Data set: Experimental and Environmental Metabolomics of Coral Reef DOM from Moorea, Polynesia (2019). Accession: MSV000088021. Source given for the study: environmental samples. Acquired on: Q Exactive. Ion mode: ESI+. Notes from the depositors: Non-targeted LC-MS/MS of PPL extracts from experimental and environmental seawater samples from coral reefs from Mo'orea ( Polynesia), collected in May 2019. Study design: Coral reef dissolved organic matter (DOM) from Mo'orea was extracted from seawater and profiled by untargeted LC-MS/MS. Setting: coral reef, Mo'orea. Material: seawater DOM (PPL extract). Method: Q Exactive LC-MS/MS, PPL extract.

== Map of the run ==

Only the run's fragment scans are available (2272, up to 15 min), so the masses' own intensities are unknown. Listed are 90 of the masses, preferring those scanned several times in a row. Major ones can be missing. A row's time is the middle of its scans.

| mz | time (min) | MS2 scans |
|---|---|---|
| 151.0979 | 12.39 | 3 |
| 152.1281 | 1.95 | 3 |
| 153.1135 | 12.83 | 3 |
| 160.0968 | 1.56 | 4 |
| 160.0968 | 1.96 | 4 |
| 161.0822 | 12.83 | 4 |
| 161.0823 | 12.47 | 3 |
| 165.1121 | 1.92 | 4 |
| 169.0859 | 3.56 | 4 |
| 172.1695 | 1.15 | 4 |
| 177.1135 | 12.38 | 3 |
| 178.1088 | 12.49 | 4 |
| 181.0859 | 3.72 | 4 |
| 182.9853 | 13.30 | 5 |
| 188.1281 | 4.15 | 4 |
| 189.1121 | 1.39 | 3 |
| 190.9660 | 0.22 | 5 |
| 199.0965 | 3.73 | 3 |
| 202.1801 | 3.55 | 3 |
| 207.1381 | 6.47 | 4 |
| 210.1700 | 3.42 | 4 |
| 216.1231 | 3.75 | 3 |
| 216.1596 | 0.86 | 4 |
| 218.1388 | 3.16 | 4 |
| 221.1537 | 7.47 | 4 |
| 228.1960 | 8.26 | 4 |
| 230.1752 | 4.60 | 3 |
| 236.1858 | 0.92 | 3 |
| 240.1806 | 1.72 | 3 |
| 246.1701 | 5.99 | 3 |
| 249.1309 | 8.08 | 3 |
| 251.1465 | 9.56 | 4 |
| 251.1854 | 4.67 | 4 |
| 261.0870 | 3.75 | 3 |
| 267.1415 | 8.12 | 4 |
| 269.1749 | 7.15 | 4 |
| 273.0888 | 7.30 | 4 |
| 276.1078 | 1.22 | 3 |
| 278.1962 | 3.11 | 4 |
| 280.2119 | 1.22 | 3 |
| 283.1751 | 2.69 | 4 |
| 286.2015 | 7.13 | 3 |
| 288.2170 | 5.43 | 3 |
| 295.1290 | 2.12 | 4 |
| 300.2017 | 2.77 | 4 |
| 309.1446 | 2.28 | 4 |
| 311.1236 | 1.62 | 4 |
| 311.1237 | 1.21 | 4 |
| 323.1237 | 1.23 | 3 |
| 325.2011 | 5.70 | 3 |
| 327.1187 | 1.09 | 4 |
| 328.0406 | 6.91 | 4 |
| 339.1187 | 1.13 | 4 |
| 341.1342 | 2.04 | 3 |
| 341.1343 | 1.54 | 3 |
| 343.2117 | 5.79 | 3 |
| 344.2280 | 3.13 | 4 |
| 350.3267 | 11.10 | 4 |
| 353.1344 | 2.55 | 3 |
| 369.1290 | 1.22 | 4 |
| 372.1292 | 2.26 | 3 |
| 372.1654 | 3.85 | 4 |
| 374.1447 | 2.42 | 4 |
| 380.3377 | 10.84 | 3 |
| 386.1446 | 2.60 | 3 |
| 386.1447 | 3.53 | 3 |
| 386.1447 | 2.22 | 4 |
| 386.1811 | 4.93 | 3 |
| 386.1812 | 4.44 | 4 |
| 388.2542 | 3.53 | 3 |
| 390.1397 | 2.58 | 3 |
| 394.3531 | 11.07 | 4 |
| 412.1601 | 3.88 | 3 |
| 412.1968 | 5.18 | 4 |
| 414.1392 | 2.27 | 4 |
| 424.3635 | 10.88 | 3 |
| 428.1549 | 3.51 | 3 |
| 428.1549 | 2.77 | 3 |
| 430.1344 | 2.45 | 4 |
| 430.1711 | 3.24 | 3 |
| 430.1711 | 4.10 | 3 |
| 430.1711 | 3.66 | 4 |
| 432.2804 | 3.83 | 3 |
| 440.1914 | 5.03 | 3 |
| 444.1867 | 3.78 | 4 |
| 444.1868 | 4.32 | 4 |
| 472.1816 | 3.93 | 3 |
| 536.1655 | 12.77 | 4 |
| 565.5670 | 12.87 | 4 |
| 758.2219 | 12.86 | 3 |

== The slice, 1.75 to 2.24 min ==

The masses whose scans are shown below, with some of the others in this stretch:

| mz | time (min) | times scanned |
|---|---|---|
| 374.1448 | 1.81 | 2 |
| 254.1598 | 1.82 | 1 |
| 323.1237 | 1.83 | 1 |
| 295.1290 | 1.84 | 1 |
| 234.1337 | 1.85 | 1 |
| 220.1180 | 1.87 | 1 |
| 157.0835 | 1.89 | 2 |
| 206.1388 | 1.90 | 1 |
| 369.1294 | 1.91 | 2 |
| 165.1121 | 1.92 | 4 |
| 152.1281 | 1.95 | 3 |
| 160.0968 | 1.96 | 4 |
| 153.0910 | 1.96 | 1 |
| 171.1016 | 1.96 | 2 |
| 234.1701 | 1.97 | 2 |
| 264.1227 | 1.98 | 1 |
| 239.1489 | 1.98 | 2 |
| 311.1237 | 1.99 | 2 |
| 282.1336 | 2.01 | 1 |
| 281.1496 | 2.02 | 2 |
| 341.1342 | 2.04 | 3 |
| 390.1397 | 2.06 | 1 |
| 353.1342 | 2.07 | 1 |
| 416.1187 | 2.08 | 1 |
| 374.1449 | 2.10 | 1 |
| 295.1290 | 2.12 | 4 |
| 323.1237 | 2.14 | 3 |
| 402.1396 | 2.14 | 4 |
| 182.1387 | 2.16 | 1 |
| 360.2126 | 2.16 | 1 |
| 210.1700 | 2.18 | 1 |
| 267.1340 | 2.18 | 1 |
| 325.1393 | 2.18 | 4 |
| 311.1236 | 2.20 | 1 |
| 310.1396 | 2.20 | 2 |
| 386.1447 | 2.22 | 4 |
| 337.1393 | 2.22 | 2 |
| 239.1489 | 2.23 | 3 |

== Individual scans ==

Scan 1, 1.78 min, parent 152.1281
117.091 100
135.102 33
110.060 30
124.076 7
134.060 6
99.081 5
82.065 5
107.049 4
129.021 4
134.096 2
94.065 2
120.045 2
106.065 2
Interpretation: Likely formula C6H14O3 ([M+NH4]+, ion C6H18NO3+).
Annotated peaks:
99.081 = C6H11O+ (loss of 2 H2O + NH3)
117.091 = C6H13O2+ (loss of H2O + NH3)
135.102 = C6H15O3+ (loss of NH3)
Structure candidates for C6H14O3 [M+NH4]+, most likely first:
Trimethylolpropane, CCC(CO)(CO)CO 25%
1,1'-oxydi-2-propanol, CC(O)COCC(C)O 13%
3-(3-hydroxypropoxy)propan-1-ol, OCCCOCCCO 3%
none of these 59%

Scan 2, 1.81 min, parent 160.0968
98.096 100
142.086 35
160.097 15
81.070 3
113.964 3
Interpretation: Likely formula C7H13NO3 ([M+H]+, ion C7H14NO3+).
Annotated peaks:
98.096 = C6H12N+ (loss of CH2O3)
142.086 = C7H12NO2+ (loss of H2O)
160.097 = precursor
Structure candidates for C7H13NO3 [M+H]+, most likely first:
7-amino-3-oxoheptanoic acid, NCCCCC(=O)CC(=O)O 10%
none of these 90%

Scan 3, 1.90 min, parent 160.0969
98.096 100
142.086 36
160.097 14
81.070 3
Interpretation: Likely formula C7H13NO3 ([M+H]+, ion C7H14NO3+).
Annotated peaks:
98.096 = C6H12N+ (loss of CH2O3)
142.086 = C7H12NO2+ (loss of H2O)
160.097 = precursor
Structure candidates for C7H13NO3 [M+H]+, most likely first:
7-amino-3-oxoheptanoic acid, NCCCCC(=O)CC(=O)O 10%
none of these 90%

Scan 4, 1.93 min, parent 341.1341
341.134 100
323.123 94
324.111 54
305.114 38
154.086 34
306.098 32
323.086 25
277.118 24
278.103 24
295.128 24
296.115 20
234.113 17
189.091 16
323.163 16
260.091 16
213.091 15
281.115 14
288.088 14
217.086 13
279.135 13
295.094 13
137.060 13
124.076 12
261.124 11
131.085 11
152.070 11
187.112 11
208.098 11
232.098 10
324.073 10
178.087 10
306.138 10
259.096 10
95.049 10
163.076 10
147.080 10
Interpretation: Composition C15H21N2O7+; not identified further.
Annotated peaks:
95.049 = C6H7O+
124.076 = C7H10NO+
131.085 = C10H11+
137.060 = C8H9O2+
147.080 = C10H11O+
152.070 = C8H10NO2+
154.086 = C8H12NO2+
163.076 = C10H11O2+
178.087 = C10H12NO2+
187.112 = C13H15O+
189.091 = C12H13O2+
208.098 = C11H14NO3+
213.091 = C14H13O2+
217.086 = C13H13O3+
232.098 = C13H14NO3+
234.113 = C13H16NO3+
260.091 = C14H14NO4+
261.124 = C14H17N2O3+ (loss of CH4O4)
277.118 = C14H17N2O4+ (loss of CH2O2 + H2O)
278.103 = C14H16NO5+ (loss of CH5NO2)
305.114 = C15H17N2O5+ (loss of 2 H2O)
306.098 = C15H16NO6+ (loss of H2O + NH3)
323.123 = C15H19N2O6+ (loss of H2O)
341.134 = precursor

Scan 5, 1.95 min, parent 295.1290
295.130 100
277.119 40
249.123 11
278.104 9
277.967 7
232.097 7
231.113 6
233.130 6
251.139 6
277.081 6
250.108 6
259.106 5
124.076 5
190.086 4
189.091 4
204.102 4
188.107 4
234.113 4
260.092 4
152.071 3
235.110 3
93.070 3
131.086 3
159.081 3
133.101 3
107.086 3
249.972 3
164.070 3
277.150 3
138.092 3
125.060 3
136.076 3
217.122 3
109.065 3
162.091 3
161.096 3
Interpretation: Composition C14H19N2O5+; not identified further.
Annotated peaks:
93.070 = C7H9+
107.086 = C8H11+
109.065 = C7H9O+
124.076 = C7H10NO+
125.060 = C7H9O2+
131.086 = C10H11+
133.101 = C10H13+
136.076 = C8H10NO+
138.092 = C8H12NO+
152.071 = C8H10NO2+
159.081 = C11H11O+
161.096 = C11H13O+
162.091 = C10H12NO+
164.070 = C9H10NO2+
188.107 = C12H14NO+
189.091 = C12H13O2+
190.086 = C11H12NO2+
204.102 = C12H14NO2+ (loss of C2H5NO3)
231.113 = C13H15N2O2+ (loss of CH2O2 + H2O)
232.097 = C13H14NO3+ (loss of CH5NO2)
234.113 = C13H16NO3+ (loss of CH3NO2)
249.123 = C13H17N2O3+ (loss of CH2O2)
250.108 = C13H16NO4+ (loss of CH3NO)
251.139 = C13H19N2O3+ (loss of CO2)
260.092 = C14H14NO4+ (loss of H2O + NH3)
277.119 = C14H17N2O4+ (loss of H2O)
295.130 = precursor

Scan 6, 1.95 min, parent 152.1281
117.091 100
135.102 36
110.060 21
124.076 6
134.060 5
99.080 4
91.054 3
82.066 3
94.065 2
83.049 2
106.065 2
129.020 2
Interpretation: Likely formula C6H14O3 ([M+NH4]+, ion C6H18NO3+).
Annotated peaks:
117.091 = C6H13O2+ (loss of H2O + NH3)
135.102 = C6H15O3+ (loss of NH3)
Structure candidates for C6H14O3 [M+NH4]+, most likely first:
Trimethylolpropane, CCC(CO)(CO)CO 25%
1,1'-oxydi-2-propanol, CC(O)COCC(C)O 13%
3-(3-hydroxypropoxy)propan-1-ol, OCCCOCCCO 3%
none of these 59%

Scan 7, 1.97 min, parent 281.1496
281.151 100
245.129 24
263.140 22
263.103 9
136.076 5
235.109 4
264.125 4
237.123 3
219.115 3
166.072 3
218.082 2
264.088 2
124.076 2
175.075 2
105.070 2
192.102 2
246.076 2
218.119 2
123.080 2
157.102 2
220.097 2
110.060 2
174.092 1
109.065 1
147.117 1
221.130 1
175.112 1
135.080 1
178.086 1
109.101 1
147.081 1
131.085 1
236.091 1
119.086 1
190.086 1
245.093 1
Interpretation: Composition C14H21N2O4+; not identified further.
Annotated peaks:
105.070 = C8H9+
109.065 = C7H9O+
109.101 = C8H13+
110.060 = C6H8NO+
119.086 = C9H11+
123.080 = C8H11O+
124.076 = C7H10NO+
131.085 = C10H11+
135.080 = C9H11O+
136.076 = C8H10NO+
147.081 = C10H11O+
147.117 = C11H15+
157.102 = C12H13+
174.092 = C11H12NO+
175.075 = C11H11O2+
175.112 = C12H15O+
178.086 = C10H12NO2+
190.086 = C11H12NO2+ (loss of C3H9NO2)
192.102 = C11H14NO2+ (loss of C3H7NO2)
218.082 = C12H12NO3+
220.097 = C12H14NO3+ (loss of C2H7NO)
236.091 = C12H14NO4+ (loss of C2H7N)
237.123 = C12H17N2O3+ (loss of C2H4O)
245.129 = C14H17N2O2+ (loss of 2 H2O)
263.140 = C14H19N2O3+ (loss of H2O)
281.151 = precursor
Structure candidates for C14H20N2O4 [M+H]+, most likely first:
NCCCC(NC(Cc1ccccc1)C(=O)O)C(=O)O 15%
2,5-bis(propylamino)terephthalic acid, CCCNc1cc(C(=O)O)c(NCCC)cc1C(=O)O 9%
none of these 76%

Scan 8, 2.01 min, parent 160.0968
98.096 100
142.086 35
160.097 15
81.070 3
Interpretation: Likely formula C7H13NO3 ([M+H]+, ion C7H14NO3+).
Annotated peaks:
98.096 = C6H12N+ (loss of CH2O3)
142.086 = C7H12NO2+ (loss of H2O)
160.097 = precursor
Structure candidates for C7H13NO3 [M+H]+, most likely first:
7-amino-3-oxoheptanoic acid, NCCCCC(=O)CC(=O)O 10%
none of these 90%

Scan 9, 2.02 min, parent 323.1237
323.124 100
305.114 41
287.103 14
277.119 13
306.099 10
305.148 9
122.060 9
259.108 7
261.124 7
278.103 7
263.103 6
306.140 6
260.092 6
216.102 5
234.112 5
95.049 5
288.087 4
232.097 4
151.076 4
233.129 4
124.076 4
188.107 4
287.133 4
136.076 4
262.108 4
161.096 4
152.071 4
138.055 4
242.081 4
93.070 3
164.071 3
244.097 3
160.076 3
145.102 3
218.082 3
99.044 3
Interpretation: Composition C15H19N2O6+; not identified further.
Annotated peaks:
93.070 = C7H9+
95.049 = C6H7O+
99.044 = C5H7O2+
122.060 = C7H8NO+
124.076 = C7H10NO+
136.076 = C8H10NO+
138.055 = C7H8NO2+
145.102 = C11H13+
151.076 = C9H11O2+
152.071 = C8H10NO2+
160.076 = C10H10NO+
161.096 = C11H13O+
164.071 = C9H10NO2+
188.107 = C12H14NO+
216.102 = C13H14NO2+
218.082 = C12H12NO3+
232.097 = C13H14NO3+ (loss of C2H5NO3)
233.129 = C13H17N2O2+ (loss of C2H2O4)
234.112 = C13H16NO3+ (loss of C2H3NO3)
242.081 = C14H12NO3+
244.097 = C14H14NO3+ (loss of CH5NO3)
259.108 = C14H15N2O3+ (loss of CH2O2 + H2O)
260.092 = C14H14NO4+ (loss of CH5NO2)
261.124 = C14H17N2O3+ (loss of CH2O3)
262.108 = C14H16NO4+ (loss of CH3NO2)
263.103 = C13H15N2O4+ (loss of C2H4O2)
277.119 = C14H17N2O4+ (loss of CH2O2)
278.103 = C14H16NO5+ (loss of CH3NO)
287.103 = C15H15N2O4+ (loss of 2 H2O)
288.087 = C15H14NO5+ (loss of H2O + NH3)
305.114 = C15H17N2O5+ (loss of H2O)
323.124 = precursor

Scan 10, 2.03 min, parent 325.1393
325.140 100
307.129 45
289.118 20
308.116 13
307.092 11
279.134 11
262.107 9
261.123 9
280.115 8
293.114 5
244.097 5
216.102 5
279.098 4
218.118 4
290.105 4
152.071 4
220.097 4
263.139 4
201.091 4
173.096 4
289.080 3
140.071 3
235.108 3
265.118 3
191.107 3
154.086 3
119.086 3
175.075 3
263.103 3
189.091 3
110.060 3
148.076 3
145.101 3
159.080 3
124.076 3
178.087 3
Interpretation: Composition C15H21N2O6+; not identified further.
Annotated peaks:
110.060 = C6H8NO+
119.086 = C9H11+
124.076 = C7H10NO+
140.071 = C7H10NO2+
145.101 = C11H13+
148.076 = C9H10NO+
152.071 = C8H10NO2+
154.086 = C8H12NO2+
159.080 = C11H11O+
173.096 = C12H13O+
175.075 = C11H11O2+
178.087 = C10H12NO2+
189.091 = C12H13O2+
191.107 = C12H15O2+
201.091 = C13H13O2+
216.102 = C13H14NO2+
218.118 = C13H16NO2+
220.097 = C12H14NO3+
235.108 = C12H15N2O3+ (loss of C3H6O3)
244.097 = C14H14NO3+
261.123 = C14H17N2O3+ (loss of CH2O2 + H2O)
262.107 = C14H16NO4+ (loss of CH5NO2)
263.103 = C13H15N2O4+ (loss of C2H6O2)
263.139 = C14H19N2O3+ (loss of CH2O3)
265.118 = C13H17N2O4+ (loss of C2H4O2)
279.098 = C13H15N2O5+ (loss of C2H6O)
279.134 = C14H19N2O4+ (loss of CH2O2)
289.118 = C15H17N2O4+ (loss of 2 H2O)
293.114 = C14H17N2O5+ (loss of CH4O)
307.129 = C15H19N2O5+ (loss of H2O)
325.140 = precursor

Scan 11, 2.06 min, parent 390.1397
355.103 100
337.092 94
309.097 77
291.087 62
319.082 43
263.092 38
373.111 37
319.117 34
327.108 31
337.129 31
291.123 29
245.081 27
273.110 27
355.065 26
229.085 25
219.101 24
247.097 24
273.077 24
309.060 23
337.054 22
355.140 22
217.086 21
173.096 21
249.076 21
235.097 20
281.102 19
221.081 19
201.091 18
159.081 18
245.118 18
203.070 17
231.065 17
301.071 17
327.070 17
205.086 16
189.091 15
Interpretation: Likely formula C16H20O10 ([M+NH4]+, ion C16H24NO10+).
Annotated peaks:
159.081 = C11H11O+
173.096 = C12H13O+
189.091 = C12H13O2+
201.091 = C13H13O2+
203.070 = C12H11O3+
205.086 = C12H13O3+
217.086 = C13H13O3+
219.101 = C13H15O3+
221.081 = C12H13O4+
229.085 = C14H13O3+
231.065 = C13H11O4+
235.097 = C13H15O4+
245.081 = C14H13O4+
245.118 = C15H17O3+
247.097 = C14H15O4+
249.076 = C13H13O5+
263.092 = C14H15O5+
273.077 = C15H13O5+
281.102 = C14H17O6+
291.087 = C15H15O6+
301.071 = C16H13O6+
309.060 = C14H13O8+
309.097 = C15H17O7+
319.082 = C16H15O7+
327.108 = C15H19O8+ (loss of CH5NO2)
337.092 = C16H17O8+ (loss of 2 H2O + NH3)
355.103 = C16H19O9+ (loss of H2O + NH3)

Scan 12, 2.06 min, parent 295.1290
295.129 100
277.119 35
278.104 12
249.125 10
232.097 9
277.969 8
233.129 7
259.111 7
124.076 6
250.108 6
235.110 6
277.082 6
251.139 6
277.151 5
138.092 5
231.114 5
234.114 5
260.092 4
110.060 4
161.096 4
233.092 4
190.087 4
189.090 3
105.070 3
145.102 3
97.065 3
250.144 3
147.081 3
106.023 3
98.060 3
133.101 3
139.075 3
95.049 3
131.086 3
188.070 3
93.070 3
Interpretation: Composition C14H19N2O5+; not identified further.
Annotated peaks:
93.070 = C7H9+
95.049 = C6H7O+
97.065 = C6H9O+
98.060 = C5H8NO+
105.070 = C8H9+
110.060 = C6H8NO+
124.076 = C7H10NO+
131.086 = C10H11+
133.101 = C10H13+
138.092 = C8H12NO+
139.075 = C8H11O2+
145.102 = C11H13+
147.081 = C10H11O+
161.096 = C11H13O+
188.070 = C11H10NO2+
189.090 = C12H13O2+
190.087 = C11H12NO2+
232.097 = C13H14NO3+ (loss of CH5NO2)
233.092 = C12H13N2O3+ (loss of C2H6O2)
233.129 = C13H17N2O2+ (loss of CH2O3)
234.114 = C13H16NO3+ (loss of CH3NO2)
250.108 = C13H16NO4+ (loss of CH3NO)
251.139 = C13H19N2O3+ (loss of CO2)
260.092 = C14H14NO4+ (loss of H2O + NH3)
277.119 = C14H17N2O4+ (loss of H2O)
295.129 = precursor

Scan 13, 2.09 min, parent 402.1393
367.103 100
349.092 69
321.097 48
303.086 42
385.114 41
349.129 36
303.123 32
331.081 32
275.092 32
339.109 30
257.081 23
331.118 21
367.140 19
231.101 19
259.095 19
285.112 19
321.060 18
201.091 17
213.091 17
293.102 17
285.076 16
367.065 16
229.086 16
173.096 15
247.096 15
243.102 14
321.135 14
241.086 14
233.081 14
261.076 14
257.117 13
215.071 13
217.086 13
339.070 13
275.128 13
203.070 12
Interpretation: Likely formula C17H20O10 ([M+NH4]+, ion C17H24NO10+).
Annotated peaks:
173.096 = C12H13O+
201.091 = C13H13O2+
203.070 = C12H11O3+
213.091 = C14H13O2+
215.071 = C13H11O3+
217.086 = C13H13O3+
229.086 = C14H13O3+
231.101 = C14H15O3+
233.081 = C13H13O4+
241.086 = C15H13O3+
243.102 = C15H15O3+
247.096 = C14H15O4+
257.081 = C15H13O4+
257.117 = C16H17O3+
261.076 = C14H13O5+
275.092 = C15H15O5+
275.128 = C16H19O4+
285.076 = C16H13O5+
293.102 = C15H17O6+
303.086 = C16H15O6+
321.060 = C15H13O8+
321.097 = C16H17O7+
331.081 = C17H15O7+
349.092 = C17H17O8+ (loss of 2 H2O + NH3)
367.103 = C17H19O9+ (loss of H2O + NH3)
385.114 = C17H21O10+ (loss of NH3)

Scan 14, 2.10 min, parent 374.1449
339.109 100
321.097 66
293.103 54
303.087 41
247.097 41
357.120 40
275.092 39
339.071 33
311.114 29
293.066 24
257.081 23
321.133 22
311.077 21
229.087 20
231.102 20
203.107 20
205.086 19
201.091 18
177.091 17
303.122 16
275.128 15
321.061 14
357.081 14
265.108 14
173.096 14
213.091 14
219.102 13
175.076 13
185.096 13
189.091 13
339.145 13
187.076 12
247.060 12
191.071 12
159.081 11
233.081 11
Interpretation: Likely formula C16H20O9 ([M+NH4]+, ion C16H24NO9+).
Annotated peaks:
159.081 = C11H11O+
173.096 = C12H13O+
175.076 = C11H11O2+
177.091 = C11H13O2+
185.096 = C13H13O+
187.076 = C12H11O2+
189.091 = C12H13O2+
191.071 = C11H11O3+
201.091 = C13H13O2+
203.107 = C13H15O2+
205.086 = C12H13O3+
213.091 = C14H13O2+
219.102 = C13H15O3+
229.087 = C14H13O3+
231.102 = C14H15O3+
233.081 = C13H13O4+
247.060 = C13H11O5+
247.097 = C14H15O4+
257.081 = C15H13O4+
265.108 = C14H17O5+
275.092 = C15H15O5+
293.066 = C14H13O7+
293.103 = C15H17O6+
303.087 = C16H15O6+
311.077 = C14H15O8+
321.097 = C16H17O7+ (loss of 2 H2O + NH3)
339.109 = C16H19O8+ (loss of H2O + NH3)

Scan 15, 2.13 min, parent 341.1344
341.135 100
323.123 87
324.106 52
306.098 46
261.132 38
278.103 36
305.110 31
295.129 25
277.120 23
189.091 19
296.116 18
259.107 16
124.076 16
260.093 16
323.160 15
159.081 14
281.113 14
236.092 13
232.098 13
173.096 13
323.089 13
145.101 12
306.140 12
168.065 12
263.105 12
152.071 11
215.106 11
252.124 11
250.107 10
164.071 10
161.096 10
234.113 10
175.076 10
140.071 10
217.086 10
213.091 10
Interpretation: Composition C15H21N2O7+; not identified further.
Annotated peaks:
124.076 = C7H10NO+
140.071 = C7H10NO2+
145.101 = C11H13+
152.071 = C8H10NO2+
159.081 = C11H11O+
161.096 = C11H13O+
164.071 = C9H10NO2+
168.065 = C8H10NO3+
173.096 = C12H13O+
175.076 = C11H11O2+
189.091 = C12H13O2+
213.091 = C14H13O2+
215.106 = C14H15O2+
217.086 = C13H13O3+
232.098 = C13H14NO3+
234.113 = C13H16NO3+
236.092 = C12H14NO4+
250.107 = C13H16NO4+ (loss of C2H5NO3)
252.124 = C13H18NO4+ (loss of C2H3NO3)
260.093 = C14H14NO4+
278.103 = C14H16NO5+ (loss of CH5NO2)
281.113 = C13H17N2O5+ (loss of C2H4O2)
295.129 = C14H19N2O5+ (loss of CH2O2)
306.098 = C15H16NO6+ (loss of H2O + NH3)
323.123 = C15H19N2O6+ (loss of H2O)
341.135 = precursor

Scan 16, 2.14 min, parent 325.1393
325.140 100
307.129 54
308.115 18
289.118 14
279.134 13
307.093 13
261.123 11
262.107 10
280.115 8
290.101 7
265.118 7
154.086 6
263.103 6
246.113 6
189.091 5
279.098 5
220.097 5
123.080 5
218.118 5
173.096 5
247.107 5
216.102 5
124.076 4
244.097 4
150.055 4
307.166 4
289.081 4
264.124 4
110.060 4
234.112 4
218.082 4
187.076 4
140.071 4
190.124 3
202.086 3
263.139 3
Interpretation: Composition C15H21N2O6+; not identified further.
Annotated peaks:
110.060 = C6H8NO+
123.080 = C8H11O+
124.076 = C7H10NO+
140.071 = C7H10NO2+
150.055 = C8H8NO2+
154.086 = C8H12NO2+
173.096 = C12H13O+
187.076 = C12H11O2+
189.091 = C12H13O2+
202.086 = C12H12NO2+
216.102 = C13H14NO2+
218.082 = C12H12NO3+
218.118 = C13H16NO2+
220.097 = C12H14NO3+
234.112 = C13H16NO3+ (loss of C2H5NO3)
244.097 = C14H14NO3+
246.113 = C14H16NO3+ (loss of CH5NO3)
261.123 = C14H17N2O3+ (loss of CH2O2 + H2O)
262.107 = C14H16NO4+ (loss of CH5NO2)
263.103 = C13H15N2O4+ (loss of C2H6O2)
263.139 = C14H19N2O3+ (loss of CH2O3)
264.124 = C14H18NO4+ (loss of CH3NO2)
265.118 = C13H17N2O4+ (loss of C2H4O2)
279.098 = C13H15N2O5+ (loss of C2H6O)
279.134 = C14H19N2O4+ (loss of CH2O2)
289.118 = C15H17N2O4+ (loss of 2 H2O)
307.129 = C15H19N2O5+ (loss of H2O)
325.140 = precursor

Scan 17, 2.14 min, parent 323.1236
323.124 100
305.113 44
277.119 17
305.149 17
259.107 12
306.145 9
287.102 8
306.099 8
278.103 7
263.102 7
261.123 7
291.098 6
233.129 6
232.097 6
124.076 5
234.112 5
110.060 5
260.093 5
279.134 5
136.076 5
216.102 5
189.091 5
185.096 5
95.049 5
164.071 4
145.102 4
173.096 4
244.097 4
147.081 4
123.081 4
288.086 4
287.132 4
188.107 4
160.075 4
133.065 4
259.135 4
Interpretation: Composition C15H19N2O6+; not identified further.
Annotated peaks:
95.049 = C6H7O+
110.060 = C6H8NO+
123.081 = C8H11O+
124.076 = C7H10NO+
133.065 = C9H9O+
136.076 = C8H10NO+
145.102 = C11H13+
147.081 = C10H11O+
160.075 = C10H10NO+
164.071 = C9H10NO2+
173.096 = C12H13O+
185.096 = C13H13O+
188.107 = C12H14NO+
189.091 = C12H13O2+
216.102 = C13H14NO2+
232.097 = C13H14NO3+ (loss of C2H5NO3)
233.129 = C13H17N2O2+ (loss of C2H2O4)
234.112 = C13H16NO3+ (loss of C2H3NO3)
244.097 = C14H14NO3+ (loss of CH5NO3)
260.093 = C14H14NO4+ (loss of CH5NO2)
261.123 = C14H17N2O3+ (loss of CH2O3)
263.102 = C13H15N2O4+ (loss of C2H4O2)
277.119 = C14H17N2O4+ (loss of CH2O2)
278.103 = C14H16NO5+ (loss of CH3NO)
279.134 = C14H19N2O4+ (loss of CO2)
288.086 = C15H14NO5+ (loss of H2O + NH3)
291.098 = C14H15N2O5+ (loss of CH4O)
305.113 = C15H17N2O5+ (loss of H2O)
323.124 = precursor

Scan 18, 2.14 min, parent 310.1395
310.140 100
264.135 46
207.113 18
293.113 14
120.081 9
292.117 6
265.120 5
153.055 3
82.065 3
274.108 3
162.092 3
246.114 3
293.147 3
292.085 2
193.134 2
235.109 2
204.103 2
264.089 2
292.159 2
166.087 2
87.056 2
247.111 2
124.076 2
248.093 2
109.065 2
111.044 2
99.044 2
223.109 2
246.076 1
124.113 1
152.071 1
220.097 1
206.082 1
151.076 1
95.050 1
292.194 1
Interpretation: Likely formula C14H19N3O5 ([M+H]+, ion C14H20N3O5+).
Annotated peaks:
82.065 = C5H8N+
87.056 = C3H7N2O+
120.081 = C8H10N+
153.055 = C8H9O3+
162.092 = C10H12NO+
166.087 = C9H12NO2+
193.134 = C11H17N2O+
207.113 = C11H15N2O2+
235.109 = C12H15N2O3+ (loss of C2H5NO2)
264.135 = C13H18N3O3+ (loss of CH2O2)
293.113 = C14H17N2O5+ (loss of NH3)
310.140 = precursor

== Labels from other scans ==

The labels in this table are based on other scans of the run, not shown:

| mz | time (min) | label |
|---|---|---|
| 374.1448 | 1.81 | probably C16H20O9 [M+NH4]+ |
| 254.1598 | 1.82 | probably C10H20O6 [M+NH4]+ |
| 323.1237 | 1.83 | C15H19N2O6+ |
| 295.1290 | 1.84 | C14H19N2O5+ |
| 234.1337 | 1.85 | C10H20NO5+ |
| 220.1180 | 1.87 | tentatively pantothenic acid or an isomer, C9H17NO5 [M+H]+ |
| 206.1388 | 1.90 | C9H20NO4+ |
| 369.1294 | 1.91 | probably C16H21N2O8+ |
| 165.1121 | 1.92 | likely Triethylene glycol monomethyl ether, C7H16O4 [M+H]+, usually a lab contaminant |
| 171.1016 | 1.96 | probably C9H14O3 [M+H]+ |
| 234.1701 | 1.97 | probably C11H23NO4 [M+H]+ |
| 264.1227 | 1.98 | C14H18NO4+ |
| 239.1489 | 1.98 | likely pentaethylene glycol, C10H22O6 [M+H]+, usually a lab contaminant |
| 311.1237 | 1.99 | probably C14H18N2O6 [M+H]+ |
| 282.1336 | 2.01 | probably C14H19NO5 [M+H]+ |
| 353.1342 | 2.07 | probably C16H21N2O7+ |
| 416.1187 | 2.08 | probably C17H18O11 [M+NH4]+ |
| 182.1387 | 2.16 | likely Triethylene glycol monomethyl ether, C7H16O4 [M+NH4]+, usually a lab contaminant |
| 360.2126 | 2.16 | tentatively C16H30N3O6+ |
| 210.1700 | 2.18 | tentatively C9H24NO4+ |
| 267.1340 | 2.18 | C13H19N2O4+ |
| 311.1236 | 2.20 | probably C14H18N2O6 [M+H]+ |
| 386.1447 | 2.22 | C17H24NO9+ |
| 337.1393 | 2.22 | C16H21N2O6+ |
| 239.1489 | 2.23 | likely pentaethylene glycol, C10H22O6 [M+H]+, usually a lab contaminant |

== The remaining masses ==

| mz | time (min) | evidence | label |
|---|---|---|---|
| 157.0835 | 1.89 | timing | probably [M+Na]+ of the molecule that gives 152.1281 (C6H14O3) |
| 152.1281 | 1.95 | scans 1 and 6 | probably C6H14O3 [M+NH4]+ |
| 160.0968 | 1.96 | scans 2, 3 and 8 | probably C7H13NO3 [M+H]+ |
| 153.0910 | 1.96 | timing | probably [M+H-H2O]+ of the molecule that gives 171.1016 (C9H14O3) |
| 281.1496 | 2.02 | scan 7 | C14H21N2O4+ |
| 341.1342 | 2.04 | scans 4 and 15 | C15H21N2O7+ |
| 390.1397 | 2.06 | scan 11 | probably C16H20O10 [M+NH4]+ |
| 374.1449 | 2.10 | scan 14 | probably C16H20O9 [M+NH4]+ |
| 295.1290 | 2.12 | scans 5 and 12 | C14H19N2O5+ |
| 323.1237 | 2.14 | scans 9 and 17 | C15H19N2O6+ |
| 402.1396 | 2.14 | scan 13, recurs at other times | probably C17H20O10 [M+NH4]+ (perhaps background, or a peak's tail) |
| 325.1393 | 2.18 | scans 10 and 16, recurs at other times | C15H21N2O6+ (perhaps background, or a peak's tail) |
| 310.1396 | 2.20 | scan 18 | probably C14H19N3O5 [M+H]+ |

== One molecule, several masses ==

- At 1.95 min, 2 masses probably come from one molecule, C6H14O3: 152.1281 [M+NH4]+ and 157.0835 [M+Na]+.
- At 1.96 min, 2 masses probably come from one molecule, C9H14O3: 171.1016 [M+H]+ and 153.0910 [M+H-H2O]+.